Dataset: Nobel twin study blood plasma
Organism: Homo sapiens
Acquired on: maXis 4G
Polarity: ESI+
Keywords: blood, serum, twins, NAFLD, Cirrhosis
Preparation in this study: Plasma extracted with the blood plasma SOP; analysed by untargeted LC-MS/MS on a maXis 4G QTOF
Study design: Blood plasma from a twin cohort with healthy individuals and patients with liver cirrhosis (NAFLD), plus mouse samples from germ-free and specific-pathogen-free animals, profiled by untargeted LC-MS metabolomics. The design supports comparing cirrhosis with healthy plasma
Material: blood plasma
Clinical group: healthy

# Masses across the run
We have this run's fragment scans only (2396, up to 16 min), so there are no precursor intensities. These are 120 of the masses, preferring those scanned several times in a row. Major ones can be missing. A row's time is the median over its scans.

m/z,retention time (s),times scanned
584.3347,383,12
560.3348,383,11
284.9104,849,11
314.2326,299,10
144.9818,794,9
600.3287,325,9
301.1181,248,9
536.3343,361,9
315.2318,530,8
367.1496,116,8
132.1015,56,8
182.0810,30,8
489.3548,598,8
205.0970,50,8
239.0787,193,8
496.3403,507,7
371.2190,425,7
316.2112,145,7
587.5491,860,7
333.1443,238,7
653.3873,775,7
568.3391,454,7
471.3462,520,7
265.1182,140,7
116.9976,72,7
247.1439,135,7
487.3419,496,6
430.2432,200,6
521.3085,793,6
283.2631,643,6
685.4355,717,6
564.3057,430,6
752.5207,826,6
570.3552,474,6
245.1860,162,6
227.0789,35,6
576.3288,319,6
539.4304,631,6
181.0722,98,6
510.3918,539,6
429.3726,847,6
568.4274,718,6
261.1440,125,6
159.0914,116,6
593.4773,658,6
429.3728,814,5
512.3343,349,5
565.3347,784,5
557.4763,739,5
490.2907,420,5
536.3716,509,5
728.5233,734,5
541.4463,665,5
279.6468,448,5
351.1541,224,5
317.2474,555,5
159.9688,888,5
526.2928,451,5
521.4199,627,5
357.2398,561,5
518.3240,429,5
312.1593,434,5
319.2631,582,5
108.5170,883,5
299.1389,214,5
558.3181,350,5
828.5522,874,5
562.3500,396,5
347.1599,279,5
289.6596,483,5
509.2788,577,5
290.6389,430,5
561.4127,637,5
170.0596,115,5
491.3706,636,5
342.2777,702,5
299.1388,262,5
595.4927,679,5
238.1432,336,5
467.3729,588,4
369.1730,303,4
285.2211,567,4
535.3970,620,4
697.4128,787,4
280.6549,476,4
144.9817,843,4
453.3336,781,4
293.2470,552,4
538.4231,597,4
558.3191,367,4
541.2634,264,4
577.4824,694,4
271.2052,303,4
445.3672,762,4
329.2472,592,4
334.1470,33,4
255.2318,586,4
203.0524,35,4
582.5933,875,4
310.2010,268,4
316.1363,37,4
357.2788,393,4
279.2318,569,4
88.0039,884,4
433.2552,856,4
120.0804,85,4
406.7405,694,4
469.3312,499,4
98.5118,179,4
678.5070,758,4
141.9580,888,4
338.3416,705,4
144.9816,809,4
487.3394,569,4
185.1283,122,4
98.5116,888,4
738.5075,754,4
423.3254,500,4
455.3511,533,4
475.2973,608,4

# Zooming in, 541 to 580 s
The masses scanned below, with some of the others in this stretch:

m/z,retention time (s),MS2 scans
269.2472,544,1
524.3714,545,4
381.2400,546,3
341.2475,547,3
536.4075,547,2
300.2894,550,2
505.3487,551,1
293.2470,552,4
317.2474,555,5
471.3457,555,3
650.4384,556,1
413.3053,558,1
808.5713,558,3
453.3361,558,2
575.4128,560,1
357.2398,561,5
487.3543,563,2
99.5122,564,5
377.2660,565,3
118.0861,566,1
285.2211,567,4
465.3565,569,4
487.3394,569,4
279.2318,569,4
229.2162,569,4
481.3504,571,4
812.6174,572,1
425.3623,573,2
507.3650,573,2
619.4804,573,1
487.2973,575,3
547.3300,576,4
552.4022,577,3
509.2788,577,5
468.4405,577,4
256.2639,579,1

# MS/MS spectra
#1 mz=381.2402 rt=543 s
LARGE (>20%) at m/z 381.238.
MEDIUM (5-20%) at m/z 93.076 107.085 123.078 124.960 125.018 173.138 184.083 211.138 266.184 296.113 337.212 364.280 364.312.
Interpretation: Best ion formula, uncertain: C23H34NaO3+. A better scan would help confirm this.

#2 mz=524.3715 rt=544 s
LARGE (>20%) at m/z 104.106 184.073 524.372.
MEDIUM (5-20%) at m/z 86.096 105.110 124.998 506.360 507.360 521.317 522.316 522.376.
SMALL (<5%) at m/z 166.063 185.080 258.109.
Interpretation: Level 3: LPC 18:0 | C26H54NO7P | [M+H]+.
Peak formulas, by exact mass: 86.096 C5H12N+; 104.106 C5H14NO+; 166.063 C5H13NO3P+; 184.073 C5H15NO4P+; 258.109 C8H21NO6P+; 506.360 C26H53NO6P+; 524.372 precursor

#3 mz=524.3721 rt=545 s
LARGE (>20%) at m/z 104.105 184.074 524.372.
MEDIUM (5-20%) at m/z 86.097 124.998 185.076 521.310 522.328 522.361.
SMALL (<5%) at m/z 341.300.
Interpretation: Level 3: LPC 18:0 | C26H54NO7P | [M+H]+.
Peak formulas, by exact mass: 184.074 C5H15NO4P+; 524.372 precursor

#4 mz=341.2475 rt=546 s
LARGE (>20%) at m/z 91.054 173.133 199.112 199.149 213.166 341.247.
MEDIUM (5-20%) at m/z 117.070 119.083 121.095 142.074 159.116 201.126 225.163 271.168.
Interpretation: The ion is C23H33O2+.

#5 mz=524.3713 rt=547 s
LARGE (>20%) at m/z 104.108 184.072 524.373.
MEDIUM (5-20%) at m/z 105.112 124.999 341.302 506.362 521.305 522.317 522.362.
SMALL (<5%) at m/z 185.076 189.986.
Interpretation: lysophosphatidylcholine; LPC 18:0; C26H54NO7P; [M+H]+.
Peak formulas, by exact mass: 104.108 C5H14NO+; 124.999 C2H6O4P+; 184.072 C5H15NO4P+; 524.373 precursor

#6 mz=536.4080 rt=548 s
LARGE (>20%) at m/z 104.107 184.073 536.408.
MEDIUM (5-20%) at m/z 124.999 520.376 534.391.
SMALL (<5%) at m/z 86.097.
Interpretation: Tentatively the lipid LPC O-20:1 (C28H58NO6P, [M+H]+).
Peak formulas, by exact mass: 104.107 C5H14NO+; 124.999 C2H6O4P+; 184.073 C5H15NO4P+; 520.376 C27H55NO6P+; 536.408 precursor

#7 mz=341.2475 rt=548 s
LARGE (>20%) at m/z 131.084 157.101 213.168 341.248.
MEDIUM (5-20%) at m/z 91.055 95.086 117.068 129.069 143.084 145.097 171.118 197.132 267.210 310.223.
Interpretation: The ion is C23H33O2+.

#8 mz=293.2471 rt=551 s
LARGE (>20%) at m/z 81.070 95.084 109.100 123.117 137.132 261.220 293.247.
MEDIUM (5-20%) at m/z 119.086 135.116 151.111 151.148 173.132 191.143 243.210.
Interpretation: Tentatively the lipid FA 18:3 methyl ester (C19H32O2, [M+H]+).
Peak formulas, by exact mass: 81.070 C6H9+; 95.084 C7H11+; 109.100 C8H13+; 123.117 C9H15+; 135.116 C10H15+; 137.132 C10H17+; 151.111 C10H15O+; 151.148 C11H19+; 191.143 C13H19O+; 243.210 C18H27+; 261.220 C18H29O+; 293.247 precursor

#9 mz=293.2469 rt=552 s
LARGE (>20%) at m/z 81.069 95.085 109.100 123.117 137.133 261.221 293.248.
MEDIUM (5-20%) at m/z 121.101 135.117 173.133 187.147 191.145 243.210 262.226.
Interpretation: Tentatively the lipid FA 18:3 methyl ester (C19H32O2, [M+H]+).
Peak formulas, by exact mass: 81.069 C6H9+; 95.085 C7H11+; 109.100 C8H13+; 121.101 C9H13+; 123.117 C9H15+; 135.117 C10H15+; 137.133 C10H17+; 243.210 C18H27+; 261.221 C18H29O+; 293.248 precursor

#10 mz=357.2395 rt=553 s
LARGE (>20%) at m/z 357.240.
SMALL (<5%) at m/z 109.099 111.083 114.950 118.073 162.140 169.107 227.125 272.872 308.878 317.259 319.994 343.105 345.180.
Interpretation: Best ion formula, uncertain: C21H34NaO3+. A better scan would help confirm this.

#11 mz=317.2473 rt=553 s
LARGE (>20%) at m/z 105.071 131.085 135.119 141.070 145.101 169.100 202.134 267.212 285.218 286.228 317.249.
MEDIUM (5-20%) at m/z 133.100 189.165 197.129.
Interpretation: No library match. Formula: undetermined. Small ions: 145.101 C11H13+, 131.085 C10H11+.

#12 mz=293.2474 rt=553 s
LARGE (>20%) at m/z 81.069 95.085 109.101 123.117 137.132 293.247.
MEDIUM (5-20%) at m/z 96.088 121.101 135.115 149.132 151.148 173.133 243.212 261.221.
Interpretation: Tentatively the lipid FA 18:3 methyl ester (C19H32O2, [M+H]+).
Peak formulas, by exact mass: 81.069 C6H9+; 95.085 C7H11+; 109.101 C8H13+; 121.101 C9H13+; 123.117 C9H15+; 137.132 C10H17+; 149.132 C11H17+; 151.148 C11H19+; 261.221 C18H29O+; 293.247 precursor

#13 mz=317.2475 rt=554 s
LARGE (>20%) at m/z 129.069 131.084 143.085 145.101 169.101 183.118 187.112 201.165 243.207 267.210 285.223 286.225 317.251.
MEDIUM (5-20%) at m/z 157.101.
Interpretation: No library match. Formula: undetermined. Small ions: 157.101 C12H13+, 145.101 C11H13+, 143.085 C11H11+, 129.069 C10H9+.

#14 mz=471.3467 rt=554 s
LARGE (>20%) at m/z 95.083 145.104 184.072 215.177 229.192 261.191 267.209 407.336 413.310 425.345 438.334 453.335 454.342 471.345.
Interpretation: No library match. Formula: undetermined. Neutral losses: H2O to 453.335.

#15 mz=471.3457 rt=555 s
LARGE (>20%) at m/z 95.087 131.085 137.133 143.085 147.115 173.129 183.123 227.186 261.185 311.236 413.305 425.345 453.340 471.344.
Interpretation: The ion is C30H47O4+.

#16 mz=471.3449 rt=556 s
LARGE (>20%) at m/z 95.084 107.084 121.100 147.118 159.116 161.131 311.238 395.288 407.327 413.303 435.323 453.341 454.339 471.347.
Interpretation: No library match. Formula: undetermined. Neutral losses: 2 H2O to 435.323. Small ions: 121.100 C9H13+.

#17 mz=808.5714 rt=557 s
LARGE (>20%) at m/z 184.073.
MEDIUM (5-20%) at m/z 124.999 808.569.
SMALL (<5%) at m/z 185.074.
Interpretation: Likely formula C42H82NO11P ([M+H]+, ion C42H83NO11P+).
Peak formulas, by exact mass: 124.999 C2H6O4P+; 184.073 C5H15NO4P+; 808.569 precursor

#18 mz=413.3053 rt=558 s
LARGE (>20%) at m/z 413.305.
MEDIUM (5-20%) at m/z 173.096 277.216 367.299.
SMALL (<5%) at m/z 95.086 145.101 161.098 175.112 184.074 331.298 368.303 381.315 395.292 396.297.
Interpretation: The ion is C27H41O3+.
Peak formulas, by exact mass: 95.086 C7H11+; 145.101 C11H13+; 173.096 C12H13O+; 175.112 C12H15O+; 277.216 C18H29O2+; 331.298 C23H39O+; 367.299 C26H39O+; 395.292 C27H39O2+; 413.305 precursor

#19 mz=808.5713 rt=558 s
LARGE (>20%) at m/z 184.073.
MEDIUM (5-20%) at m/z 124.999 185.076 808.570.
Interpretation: Likely formula C42H82NO11P ([M+H]+, ion C42H83NO11P+).
Peak formulas, by exact mass: 124.999 C2H6O4P+; 184.073 C5H15NO4P+

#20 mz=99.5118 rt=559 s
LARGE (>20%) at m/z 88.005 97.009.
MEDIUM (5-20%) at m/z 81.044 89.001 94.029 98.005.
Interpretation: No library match. Formula: undetermined.

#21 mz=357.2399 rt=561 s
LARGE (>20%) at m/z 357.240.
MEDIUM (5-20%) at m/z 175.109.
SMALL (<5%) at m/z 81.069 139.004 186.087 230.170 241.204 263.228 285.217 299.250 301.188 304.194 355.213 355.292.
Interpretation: Best ion formula, uncertain: C21H34NaO3+.

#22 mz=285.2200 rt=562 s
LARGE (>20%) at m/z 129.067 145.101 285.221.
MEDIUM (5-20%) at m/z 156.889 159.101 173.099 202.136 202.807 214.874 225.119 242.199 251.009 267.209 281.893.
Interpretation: The ion is C20H29O+. A better scan would help confirm this.

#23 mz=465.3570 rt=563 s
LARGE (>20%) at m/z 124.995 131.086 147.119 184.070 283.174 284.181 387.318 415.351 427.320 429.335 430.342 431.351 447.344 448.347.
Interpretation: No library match. Formula: undetermined. Neutral losses: 2 H2O to 429.335. Small ions: 131.086 C10H11+.

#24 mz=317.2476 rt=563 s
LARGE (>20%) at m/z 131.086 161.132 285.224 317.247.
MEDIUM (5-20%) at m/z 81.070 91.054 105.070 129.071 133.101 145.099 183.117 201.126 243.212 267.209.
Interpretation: Likely formula C21H32O2 ([M+H]+, ion C21H33O2+).
Peak formulas, by exact mass: 81.070 C6H9+; 91.054 C7H7+; 105.070 C8H9+; 131.086 C10H11+; 133.101 C10H13+; 161.132 C12H17+; 201.126 C14H17O+; 267.209 C20H27+; 317.247 precursor

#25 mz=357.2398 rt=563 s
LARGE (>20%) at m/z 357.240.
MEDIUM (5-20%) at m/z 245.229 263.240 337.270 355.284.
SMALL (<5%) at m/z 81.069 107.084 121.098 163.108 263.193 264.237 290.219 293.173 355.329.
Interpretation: Best ion formula, uncertain: C21H34NaO3+. A better scan would help confirm this.

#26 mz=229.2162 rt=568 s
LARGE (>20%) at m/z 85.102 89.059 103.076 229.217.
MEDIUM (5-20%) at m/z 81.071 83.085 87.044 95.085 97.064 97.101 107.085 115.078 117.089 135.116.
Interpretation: The ion is C14H29O2+. Likely class: Fatty Acyls.
Peak formulas, by exact mass: 81.071 C6H9+; 83.085 C6H11+; 85.102 C6H13+; 87.044 C4H7O2+; 95.085 C7H11+; 97.064 C6H9O+; 97.101 C7H13+; 103.076 C5H11O2+; 107.085 C8H11+; 229.217 precursor

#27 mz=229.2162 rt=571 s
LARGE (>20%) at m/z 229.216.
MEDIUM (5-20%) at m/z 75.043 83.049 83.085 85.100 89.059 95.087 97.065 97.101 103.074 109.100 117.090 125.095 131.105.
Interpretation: The ion is C14H29O2+. Likely class: Fatty Acyls.
Peak formulas, by exact mass: 83.049 C5H7O+; 83.085 C6H11+; 85.100 C6H13+; 97.065 C6H9O+; 97.101 C7H13+; 109.100 C8H13+; 117.090 C6H13O2+; 125.095 C8H13O+; 229.216 precursor

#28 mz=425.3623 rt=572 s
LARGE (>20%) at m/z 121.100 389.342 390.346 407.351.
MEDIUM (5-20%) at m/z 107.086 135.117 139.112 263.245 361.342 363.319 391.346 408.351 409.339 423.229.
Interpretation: The ion is C26H49O4+.
Peak formulas, by exact mass: 135.117 C10H15+; 139.112 C9H15O+; 389.342 C26H45O2+; 407.351 C26H47O3+

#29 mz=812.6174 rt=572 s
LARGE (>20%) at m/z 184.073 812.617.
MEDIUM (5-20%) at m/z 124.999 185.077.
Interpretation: [M+H]+ of PC 38:3, C46H86NO8P (rule-based lipid annotation).
Peak formulas, by exact mass: 124.999 C2H6O4P+; 184.073 C5H15NO4P+; 812.617 precursor

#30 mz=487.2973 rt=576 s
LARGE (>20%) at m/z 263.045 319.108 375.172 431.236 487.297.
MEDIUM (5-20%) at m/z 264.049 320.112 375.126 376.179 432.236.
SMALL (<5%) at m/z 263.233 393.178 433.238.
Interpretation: Likely formula C29H43O4P ([M+H]+, ion C29H44O4P+). A better scan would help confirm this.
Peak formulas, by exact mass: 263.045 C13H12O4P+; 319.108 C17H20O4P+; 375.172 C21H28O4P+; 376.179 C21H29O4P+•; 487.297 precursor
Ranked candidates for C29H43O4P [M+H]+: CC(C)(C)c1cc2c(c(C(C)(C)C)c1)OP(=O)(O)Oc1c(cc(C(C)(C)C)cc1C(C)(C)C)C2: 32%; something else: 68%

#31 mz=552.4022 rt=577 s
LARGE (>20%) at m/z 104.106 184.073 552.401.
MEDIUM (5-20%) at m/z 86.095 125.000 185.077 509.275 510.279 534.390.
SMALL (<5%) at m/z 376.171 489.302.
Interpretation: LPC 20:0, C28H58NO7P, [M+H]+; lysophosphatidylcholine by its class-specific fragments.
Peak formulas, by exact mass: 125.000 C2H6O4P+; 184.073 C5H15NO4P+; 534.390 C28H57NO6P+; 552.401 precursor

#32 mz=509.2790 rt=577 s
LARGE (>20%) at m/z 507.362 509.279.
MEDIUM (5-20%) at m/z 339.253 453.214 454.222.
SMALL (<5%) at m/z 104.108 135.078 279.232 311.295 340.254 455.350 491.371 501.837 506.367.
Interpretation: Comes out with scan 30, and the two masses fit one molecule, C29H43O4P, as [M+H]+ there and [M+Na]+ here. The ion is then C29H43NaO4P+.

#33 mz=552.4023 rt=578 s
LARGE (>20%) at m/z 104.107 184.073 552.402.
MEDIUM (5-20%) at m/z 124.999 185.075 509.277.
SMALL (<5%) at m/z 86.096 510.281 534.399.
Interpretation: Level 3: LPC 20:0 | C28H58NO7P | [M+H]+.
Peak formulas, by exact mass: 86.096 C5H12N+; 104.107 C5H14NO+; 124.999 C2H6O4P+; 184.073 C5H15NO4P+; 552.402 precursor

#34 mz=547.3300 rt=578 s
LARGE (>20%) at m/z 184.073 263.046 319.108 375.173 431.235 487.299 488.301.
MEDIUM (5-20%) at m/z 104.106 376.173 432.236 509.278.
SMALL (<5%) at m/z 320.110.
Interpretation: Best ion formula, uncertain: C28H51O8S+. This spectrum alone may not be enough to confirm it. Some main peaks are unassigned, so the spectrum may be mixed.

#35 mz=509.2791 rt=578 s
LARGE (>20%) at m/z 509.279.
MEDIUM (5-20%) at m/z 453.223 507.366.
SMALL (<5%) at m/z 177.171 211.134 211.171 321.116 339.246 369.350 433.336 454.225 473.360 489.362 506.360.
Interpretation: Elutes with scan 30, and the two masses fit one molecule, C29H43O4P, as [M+H]+ there and [M+Na]+ here. The ion is then C29H43NaO4P+.

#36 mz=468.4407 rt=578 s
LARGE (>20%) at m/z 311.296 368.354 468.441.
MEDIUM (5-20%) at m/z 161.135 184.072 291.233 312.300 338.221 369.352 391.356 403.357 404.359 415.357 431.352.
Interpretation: Best ion formula, uncertain: C29H58NO3+.

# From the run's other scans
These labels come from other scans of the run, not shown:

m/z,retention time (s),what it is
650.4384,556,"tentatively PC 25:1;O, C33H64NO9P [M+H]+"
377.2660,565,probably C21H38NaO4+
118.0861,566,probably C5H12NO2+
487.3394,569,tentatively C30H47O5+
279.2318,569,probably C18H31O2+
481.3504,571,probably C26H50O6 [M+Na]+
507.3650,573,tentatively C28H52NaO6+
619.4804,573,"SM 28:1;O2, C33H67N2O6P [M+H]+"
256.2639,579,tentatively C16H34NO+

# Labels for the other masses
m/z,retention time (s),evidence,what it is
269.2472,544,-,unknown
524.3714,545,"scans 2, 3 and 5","LPC 18:0, C26H54NO7P [M+H]+"
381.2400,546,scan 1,tentatively C23H34NaO3+
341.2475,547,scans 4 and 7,probably C23H33O2+
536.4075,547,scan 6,"tentatively LPC O-20:1, C28H58NO6P [M+H]+"
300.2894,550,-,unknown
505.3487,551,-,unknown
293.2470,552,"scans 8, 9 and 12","tentatively FA 18:3 methyl ester, C19H32O2 [M+H]+"
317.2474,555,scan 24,probably C21H32O2 [M+H]+
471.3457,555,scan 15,probably C30H47O4+
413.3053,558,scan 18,C27H41O3+
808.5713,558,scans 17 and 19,probably C42H82NO11P [M+H]+
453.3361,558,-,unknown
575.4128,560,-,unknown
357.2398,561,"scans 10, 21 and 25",tentatively C21H34NaO3+
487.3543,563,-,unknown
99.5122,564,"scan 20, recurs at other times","unknown (perhaps background, or a peak's tail)"
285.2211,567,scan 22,probably C20H29O+
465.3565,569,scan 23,unknown
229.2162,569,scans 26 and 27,C14H29O2+
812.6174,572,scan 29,"PC 38:3, C46H86NO8P [M+H]+"
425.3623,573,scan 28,C26H49O4+
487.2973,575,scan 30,probably C29H43O4P [M+H]+
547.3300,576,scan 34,tentatively C28H51O8S+ (the spectrum may be mixed)
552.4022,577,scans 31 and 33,"LPC 20:0, C28H58NO7P [M+H]+"
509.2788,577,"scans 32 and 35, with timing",probably [M+Na]+ of the molecule that gives 487.2973 (C29H43O4P)
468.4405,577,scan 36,tentatively C29H58NO3+

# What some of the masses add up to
- At 575 s, 2 masses probably come from one molecule, C29H43O4P: 487.2973 [M+H]+ and 509.2788 [M+Na]+.